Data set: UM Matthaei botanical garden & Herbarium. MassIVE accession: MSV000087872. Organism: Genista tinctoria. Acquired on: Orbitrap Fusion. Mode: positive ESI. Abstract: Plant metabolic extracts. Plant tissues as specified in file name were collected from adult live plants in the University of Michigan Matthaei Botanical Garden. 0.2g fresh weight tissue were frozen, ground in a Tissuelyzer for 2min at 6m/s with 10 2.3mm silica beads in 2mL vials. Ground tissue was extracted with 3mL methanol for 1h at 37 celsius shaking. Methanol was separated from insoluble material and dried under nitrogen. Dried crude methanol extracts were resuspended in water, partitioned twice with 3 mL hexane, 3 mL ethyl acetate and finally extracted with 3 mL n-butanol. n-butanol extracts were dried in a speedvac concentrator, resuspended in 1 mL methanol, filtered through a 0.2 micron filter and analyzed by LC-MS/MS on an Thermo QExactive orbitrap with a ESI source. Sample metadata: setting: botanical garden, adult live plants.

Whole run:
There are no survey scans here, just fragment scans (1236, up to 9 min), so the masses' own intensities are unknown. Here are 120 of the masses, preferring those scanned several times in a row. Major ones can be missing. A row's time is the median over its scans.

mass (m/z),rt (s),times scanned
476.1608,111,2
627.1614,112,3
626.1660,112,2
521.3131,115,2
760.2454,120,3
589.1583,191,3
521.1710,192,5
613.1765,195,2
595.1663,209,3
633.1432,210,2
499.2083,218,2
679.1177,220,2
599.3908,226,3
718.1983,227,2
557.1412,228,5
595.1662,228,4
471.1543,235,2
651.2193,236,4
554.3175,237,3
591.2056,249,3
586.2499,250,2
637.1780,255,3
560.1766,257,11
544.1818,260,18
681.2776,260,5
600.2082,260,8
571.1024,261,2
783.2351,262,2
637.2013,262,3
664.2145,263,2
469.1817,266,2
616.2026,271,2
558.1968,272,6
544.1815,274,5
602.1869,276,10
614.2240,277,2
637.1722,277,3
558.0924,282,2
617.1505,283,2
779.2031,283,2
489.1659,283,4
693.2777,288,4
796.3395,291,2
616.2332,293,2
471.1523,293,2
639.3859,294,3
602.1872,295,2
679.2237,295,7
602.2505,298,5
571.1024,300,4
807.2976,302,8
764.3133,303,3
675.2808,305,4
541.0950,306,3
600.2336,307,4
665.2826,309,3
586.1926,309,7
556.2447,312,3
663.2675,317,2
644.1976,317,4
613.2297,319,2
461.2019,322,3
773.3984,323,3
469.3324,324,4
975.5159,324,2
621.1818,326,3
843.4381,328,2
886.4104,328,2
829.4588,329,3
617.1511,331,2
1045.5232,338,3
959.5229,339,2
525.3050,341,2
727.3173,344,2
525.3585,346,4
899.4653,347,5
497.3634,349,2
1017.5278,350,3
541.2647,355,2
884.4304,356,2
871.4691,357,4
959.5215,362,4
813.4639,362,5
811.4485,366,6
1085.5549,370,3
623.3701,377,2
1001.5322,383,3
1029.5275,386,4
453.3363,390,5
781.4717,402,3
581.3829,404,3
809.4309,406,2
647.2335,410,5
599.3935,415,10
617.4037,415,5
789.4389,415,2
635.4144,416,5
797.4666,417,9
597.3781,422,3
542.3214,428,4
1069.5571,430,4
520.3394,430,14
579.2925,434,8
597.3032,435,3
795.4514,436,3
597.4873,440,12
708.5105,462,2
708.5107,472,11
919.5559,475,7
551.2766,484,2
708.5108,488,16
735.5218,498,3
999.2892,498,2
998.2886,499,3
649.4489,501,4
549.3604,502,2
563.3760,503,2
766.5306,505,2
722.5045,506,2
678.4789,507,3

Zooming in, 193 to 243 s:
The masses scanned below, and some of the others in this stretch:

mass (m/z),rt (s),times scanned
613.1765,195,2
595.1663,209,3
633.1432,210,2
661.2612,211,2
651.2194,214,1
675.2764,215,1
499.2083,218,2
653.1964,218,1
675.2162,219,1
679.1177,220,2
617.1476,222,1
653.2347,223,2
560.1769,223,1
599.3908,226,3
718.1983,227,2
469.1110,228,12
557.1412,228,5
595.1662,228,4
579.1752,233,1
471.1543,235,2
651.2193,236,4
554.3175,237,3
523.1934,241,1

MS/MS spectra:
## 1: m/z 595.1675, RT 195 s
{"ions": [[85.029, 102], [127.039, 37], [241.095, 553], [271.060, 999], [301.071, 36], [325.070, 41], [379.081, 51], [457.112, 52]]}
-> Composition C27H31O15+; not identified further.
Peaks:
  85.029 C4H5O2+
  271.060 C15H11O5+
  325.070 C18H13O6+
  457.112 C23H21O10+

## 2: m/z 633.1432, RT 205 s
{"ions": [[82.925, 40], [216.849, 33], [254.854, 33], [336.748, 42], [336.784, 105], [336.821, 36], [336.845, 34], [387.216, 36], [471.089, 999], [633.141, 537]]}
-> [M+Na]+ of C27H30O16; a weak lead is Luteolin-7,3'-di-O-glucoside, O=c1cc(-c2ccc(O)c(OC3OC(CO)C(O)C(O)C3O)c2)oc2cc(OC3OC(CO)C(O)C(O)C3O)cc(O)c12 or something close to it. Likely class: Flavonoids. A better scan would help confirm this.
Peaks:
  471.089 C21H20NaO11+
  633.141 precursor

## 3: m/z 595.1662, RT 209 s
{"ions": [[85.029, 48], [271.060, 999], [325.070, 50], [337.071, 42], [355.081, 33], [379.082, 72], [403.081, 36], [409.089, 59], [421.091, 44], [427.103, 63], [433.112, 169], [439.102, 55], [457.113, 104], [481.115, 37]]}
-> Composition C27H31O15+; not identified further.
Peaks:
  85.029 C4H5O2+
  271.060 C15H11O5+
  325.070 C18H13O6+
  337.071 C19H13O6+
  427.103 C22H19O9+
  433.112 C21H21O10+
  457.113 C23H21O10+

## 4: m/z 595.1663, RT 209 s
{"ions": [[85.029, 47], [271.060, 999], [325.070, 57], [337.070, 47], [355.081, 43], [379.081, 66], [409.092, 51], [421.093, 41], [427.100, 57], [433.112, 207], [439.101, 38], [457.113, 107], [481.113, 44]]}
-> Composition C27H31O15+; not identified further.
Peaks:
  85.029 C4H5O2+
  271.060 C15H11O5+
  325.070 C18H13O6+
  337.070 C19H13O6+
  355.081 C19H15O7+
  433.112 C21H21O10+
  457.113 C23H21O10+
  481.113 C25H21O10+

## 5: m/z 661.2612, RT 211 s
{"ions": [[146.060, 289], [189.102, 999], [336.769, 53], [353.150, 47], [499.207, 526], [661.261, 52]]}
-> Mass differences fit C6H10O5 to 499.207. Tentative formulas, best first: C32H41N2O13+, score 0.14.

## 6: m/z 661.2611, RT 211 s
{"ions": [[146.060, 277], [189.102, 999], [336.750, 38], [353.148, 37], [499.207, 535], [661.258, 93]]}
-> Mass differences fit C6H10O5 to 499.207. Tentative formulas, best first: C32H41N2O13+, score 0.11.

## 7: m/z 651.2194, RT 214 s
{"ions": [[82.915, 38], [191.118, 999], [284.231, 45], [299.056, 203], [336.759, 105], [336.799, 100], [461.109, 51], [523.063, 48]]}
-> Tentative formulas, best first: C33H35N2O12+, score 0.09.

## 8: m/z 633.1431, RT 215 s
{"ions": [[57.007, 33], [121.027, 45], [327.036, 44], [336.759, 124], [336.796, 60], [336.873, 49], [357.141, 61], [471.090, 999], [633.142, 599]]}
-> Composition C27H30NaO16+; not identified further.
Ranked candidates for C27H30O16 [M+Na]+:
  kaempferol 3,7-di-O-glucoside, O=c1c(OC2OC(CO)C(O)C(O)C2O)c(-c2ccc(O)cc2)oc2cc(OC3OC(CO)C(O)C(O)C3O)cc(O)c12, p=8%
  Luteolin-7,3'-di-O-glucoside, O=c1cc(-c2ccc(O)c(OC3OC(CO)C(O)C(O)C3O)c2)oc2cc(OC3OC(CO)C(O)C(O)C3O)cc(O)c12, p=6%
  Kaempferol 3,4'-diglucoside, O=c1c(OC2OC(CO)C(O)C(O)C2O)c(-c2ccc(OC3OC(CO)C(O)C(O)C3O)cc2)oc2cc(O)cc(O)c12, p=4%
  other, p=82%
Peaks:
  121.027 C5H6NaO2+
  327.036 C13H11O10+
  471.090 C21H20NaO11+
  633.142 precursor

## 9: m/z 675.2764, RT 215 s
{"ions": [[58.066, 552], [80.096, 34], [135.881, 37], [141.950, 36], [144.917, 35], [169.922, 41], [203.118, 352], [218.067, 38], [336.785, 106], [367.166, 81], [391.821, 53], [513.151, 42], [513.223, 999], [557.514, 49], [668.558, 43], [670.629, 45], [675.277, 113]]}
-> Ion formula probably C33H43N2O13+. This ion alone may not settle the call.
Peaks:
  58.066 C3H8N+
  203.118 C12H15N2O+
  367.166 C21H23N2O4+
  513.151 C25H25N2O10+
  513.223 C27H33N2O8+
  675.277 precursor

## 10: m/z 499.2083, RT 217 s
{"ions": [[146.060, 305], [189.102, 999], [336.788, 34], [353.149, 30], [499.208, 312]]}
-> Tentative formulas, best first: C26H31N2O8+, score 0.29.

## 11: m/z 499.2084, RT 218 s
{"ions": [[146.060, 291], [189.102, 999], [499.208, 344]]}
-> Tentative formulas, best first: C26H31N2O8+, score 0.26.

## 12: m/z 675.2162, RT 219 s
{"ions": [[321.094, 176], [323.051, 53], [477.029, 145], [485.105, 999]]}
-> Tentative formulas, best first: C33H36N2NaO12+, score 0.11.

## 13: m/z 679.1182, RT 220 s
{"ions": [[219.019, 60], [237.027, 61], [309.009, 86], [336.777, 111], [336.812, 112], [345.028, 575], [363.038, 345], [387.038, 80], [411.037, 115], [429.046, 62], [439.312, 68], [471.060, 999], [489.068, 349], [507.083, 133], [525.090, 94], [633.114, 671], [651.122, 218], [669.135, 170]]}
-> Mass differences fit CO to 651.122, CH2O2 to 633.114.

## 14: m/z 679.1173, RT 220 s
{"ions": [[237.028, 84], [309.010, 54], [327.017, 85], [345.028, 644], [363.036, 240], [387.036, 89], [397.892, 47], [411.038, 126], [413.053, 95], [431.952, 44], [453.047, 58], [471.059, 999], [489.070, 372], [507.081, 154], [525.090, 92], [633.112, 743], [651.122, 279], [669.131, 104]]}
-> Mass differences fit CO to 651.122, CH2O2 to 633.112.

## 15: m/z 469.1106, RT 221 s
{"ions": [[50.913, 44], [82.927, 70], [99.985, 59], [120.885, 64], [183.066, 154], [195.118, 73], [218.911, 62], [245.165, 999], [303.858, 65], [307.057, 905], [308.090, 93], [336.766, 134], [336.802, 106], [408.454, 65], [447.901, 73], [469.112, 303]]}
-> Ion formula probably C22H22NaO10+.

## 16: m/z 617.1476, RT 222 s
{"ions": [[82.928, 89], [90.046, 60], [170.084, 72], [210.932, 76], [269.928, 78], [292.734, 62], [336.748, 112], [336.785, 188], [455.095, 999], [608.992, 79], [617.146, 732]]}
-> Composition C27H30NaO15+; not identified further.
Ranked candidates for C27H30O15 [M+Na]+:
  O=c1c(-c2ccc(OC3OC(CO)C(O)C(O)C3O)cc2)coc2cc(OC3OC(CO)C(O)C(O)C3O)cc(O)c12, p=11%
  O=c1cc(-c2ccc(OC3OC(CO)C(O)C(O)C3O)cc2)oc2cc(OC3OC(CO)C(O)C(O)C3O)cc(O)c12, p=3%
  O=c1c(-c2ccc(O)cc2)coc2cc(OC3OC(CO)C(O)C(O)C3O)cc(OC3OC(CO)C(O)C(O)C3O)c12, p=3%
  other, p=83%
Peaks:
  455.095 C21H20NaO10+
  617.146 precursor

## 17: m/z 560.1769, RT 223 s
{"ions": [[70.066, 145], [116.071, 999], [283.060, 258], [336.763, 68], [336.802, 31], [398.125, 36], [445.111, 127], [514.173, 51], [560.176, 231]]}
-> Ion formula probably C27H30NO12+.
Peaks:
  70.066 C4H8N+
  116.071 C5H10NO2+
  283.060 C16H11O5+
  514.173 C26H28NO10+ (CH2O2 lost)
  560.176 precursor

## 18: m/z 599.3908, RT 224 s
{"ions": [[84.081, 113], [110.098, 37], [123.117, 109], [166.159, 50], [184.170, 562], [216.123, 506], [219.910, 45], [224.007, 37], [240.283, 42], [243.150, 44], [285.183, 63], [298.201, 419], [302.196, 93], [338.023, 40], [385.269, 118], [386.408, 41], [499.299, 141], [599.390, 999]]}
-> Small ions: 166.159 C11H20N+, 123.117 C9H15+, 84.081 C5H10N+. Tentative formulas, best first: C31H55N2O9+, score 0.33.

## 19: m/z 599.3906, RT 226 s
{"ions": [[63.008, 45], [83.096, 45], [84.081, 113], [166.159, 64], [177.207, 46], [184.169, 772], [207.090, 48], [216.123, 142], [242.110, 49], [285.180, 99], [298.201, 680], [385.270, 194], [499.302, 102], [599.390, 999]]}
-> Small ions: 166.159 C11H20N+, 84.081 C5H10N+. Tentative formulas, best first: C31H55N2O9+, score 0.21.

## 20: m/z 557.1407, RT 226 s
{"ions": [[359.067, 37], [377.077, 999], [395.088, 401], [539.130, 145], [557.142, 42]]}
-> Likely formula C26H24N2O12 ([M+H]+, ion C26H25N2O12+).
Peaks:
  377.077 C20H13N2O6+
  395.088 C20H15N2O7+
  539.130 C26H23N2O11+ (H2O lost)
  557.142 precursor

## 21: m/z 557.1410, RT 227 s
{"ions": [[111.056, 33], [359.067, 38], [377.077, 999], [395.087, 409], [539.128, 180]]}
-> Likely formula C26H24N2O12 ([M+H]+, ion C26H25N2O12+).
Peaks:
  377.077 C20H13N2O6+
  395.087 C20H15N2O7+
  539.128 C26H23N2O11+ (H2O lost)

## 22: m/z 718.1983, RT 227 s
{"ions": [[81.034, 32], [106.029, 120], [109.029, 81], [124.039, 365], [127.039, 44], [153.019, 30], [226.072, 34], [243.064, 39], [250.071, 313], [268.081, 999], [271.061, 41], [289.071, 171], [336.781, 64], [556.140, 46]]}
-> Likely formula C33H35NO17 ([M+H]+, ion C33H36NO17+).
Peaks:
  106.029 C6H4NO+
  109.029 C6H5O2+
  124.039 C6H6NO2+
  127.039 C6H7O3+
  250.071 C12H12NO5+
  268.081 C12H14NO6+
  271.061 C15H11O5+
  289.071 C15H13O6+

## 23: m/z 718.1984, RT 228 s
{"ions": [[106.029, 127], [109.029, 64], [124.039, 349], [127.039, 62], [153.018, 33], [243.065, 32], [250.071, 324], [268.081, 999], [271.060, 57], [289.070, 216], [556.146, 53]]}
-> Likely formula C33H35NO17 ([M+H]+, ion C33H36NO17+).
Peaks:
  106.029 C6H4NO+
  109.029 C6H5O2+
  124.039 C6H6NO2+
  127.039 C6H7O3+
  250.071 C12H12NO5+
  268.081 C12H14NO6+
  271.060 C15H11O5+
  289.070 C15H13O6+
  556.146 C27H26NO12+

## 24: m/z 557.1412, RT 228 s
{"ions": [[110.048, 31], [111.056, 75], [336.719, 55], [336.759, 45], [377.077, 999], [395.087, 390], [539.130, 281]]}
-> Likely formula C26H24N2O12 ([M+H]+, ion C26H25N2O12+).
Peaks:
  111.056 C5H7N2O+
  377.077 C20H13N2O6+
  395.087 C20H15N2O7+
  539.130 C26H23N2O11+ (H2O lost)

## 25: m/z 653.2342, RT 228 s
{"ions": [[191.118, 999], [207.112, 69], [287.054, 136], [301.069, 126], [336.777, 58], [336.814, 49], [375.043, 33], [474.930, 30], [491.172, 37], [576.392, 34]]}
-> Tentative formulas, best first: C33H37N2O12+, score 0.12.

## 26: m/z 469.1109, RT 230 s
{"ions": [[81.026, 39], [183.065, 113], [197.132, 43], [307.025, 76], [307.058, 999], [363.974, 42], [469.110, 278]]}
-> Composition C22H22NaO10+; not identified further.
Peaks:
  183.065 C9H11O4+
  197.132 C15H17+
  307.058 C16H12NaO5+
  469.110 precursor

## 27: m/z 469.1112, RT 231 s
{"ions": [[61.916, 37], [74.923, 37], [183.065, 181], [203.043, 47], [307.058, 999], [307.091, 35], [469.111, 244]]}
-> Ion formula probably C22H22NaO10+.
Peaks:
  183.065 C9H11O4+
  307.058 C16H12NaO5+
  469.111 precursor

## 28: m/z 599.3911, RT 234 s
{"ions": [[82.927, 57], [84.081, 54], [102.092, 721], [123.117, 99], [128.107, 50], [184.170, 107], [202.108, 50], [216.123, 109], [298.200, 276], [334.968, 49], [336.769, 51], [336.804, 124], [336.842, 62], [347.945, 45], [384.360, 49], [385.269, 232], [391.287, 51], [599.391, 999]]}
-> Small ions: 128.107 C7H14NO+, 123.117 C9H15+, 102.092 C5H12NO+, 84.081 C5H10N+.

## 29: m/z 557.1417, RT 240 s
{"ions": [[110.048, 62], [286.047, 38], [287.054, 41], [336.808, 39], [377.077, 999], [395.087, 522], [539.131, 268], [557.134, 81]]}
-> Likely formula C26H24N2O12 ([M+H]+, ion C26H25N2O12+).
Peaks:
  287.054 C15H11O6+
  377.077 C20H13N2O6+
  395.087 C20H15N2O7+
  539.131 C26H23N2O11+ (H2O lost)

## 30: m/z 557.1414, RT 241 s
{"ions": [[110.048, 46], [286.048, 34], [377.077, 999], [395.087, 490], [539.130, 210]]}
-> Likely formula C26H24N2O12 ([M+H]+, ion C26H25N2O12+).
Peaks:
  377.077 C20H13N2O6+
  395.087 C20H15N2O7+
  539.130 C26H23N2O11+ (H2O lost)

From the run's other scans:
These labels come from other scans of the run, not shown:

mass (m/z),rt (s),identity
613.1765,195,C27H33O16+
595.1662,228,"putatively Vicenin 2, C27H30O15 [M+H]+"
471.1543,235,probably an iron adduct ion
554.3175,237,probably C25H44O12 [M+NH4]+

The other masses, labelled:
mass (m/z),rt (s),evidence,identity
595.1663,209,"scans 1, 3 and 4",C27H31O15+
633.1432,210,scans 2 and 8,"tentatively Luteolin-7,3'-di-O-glucoside or an isomer, C27H30O16 [M+Na]+"
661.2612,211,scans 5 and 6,unlabelled
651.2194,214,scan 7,unlabelled
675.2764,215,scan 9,tentatively C33H43N2O13+
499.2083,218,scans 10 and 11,unlabelled
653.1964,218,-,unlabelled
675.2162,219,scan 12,unlabelled
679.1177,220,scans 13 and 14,unlabelled
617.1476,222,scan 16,C27H30NaO15+
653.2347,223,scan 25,unlabelled
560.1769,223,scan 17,tentatively C27H30NO12+
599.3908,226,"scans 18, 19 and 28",unlabelled
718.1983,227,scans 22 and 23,probably C33H35NO17 [M+H]+
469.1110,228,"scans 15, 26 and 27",tentatively C22H22NaO10+
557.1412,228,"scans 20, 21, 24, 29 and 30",probably C26H24N2O12 [M+H]+
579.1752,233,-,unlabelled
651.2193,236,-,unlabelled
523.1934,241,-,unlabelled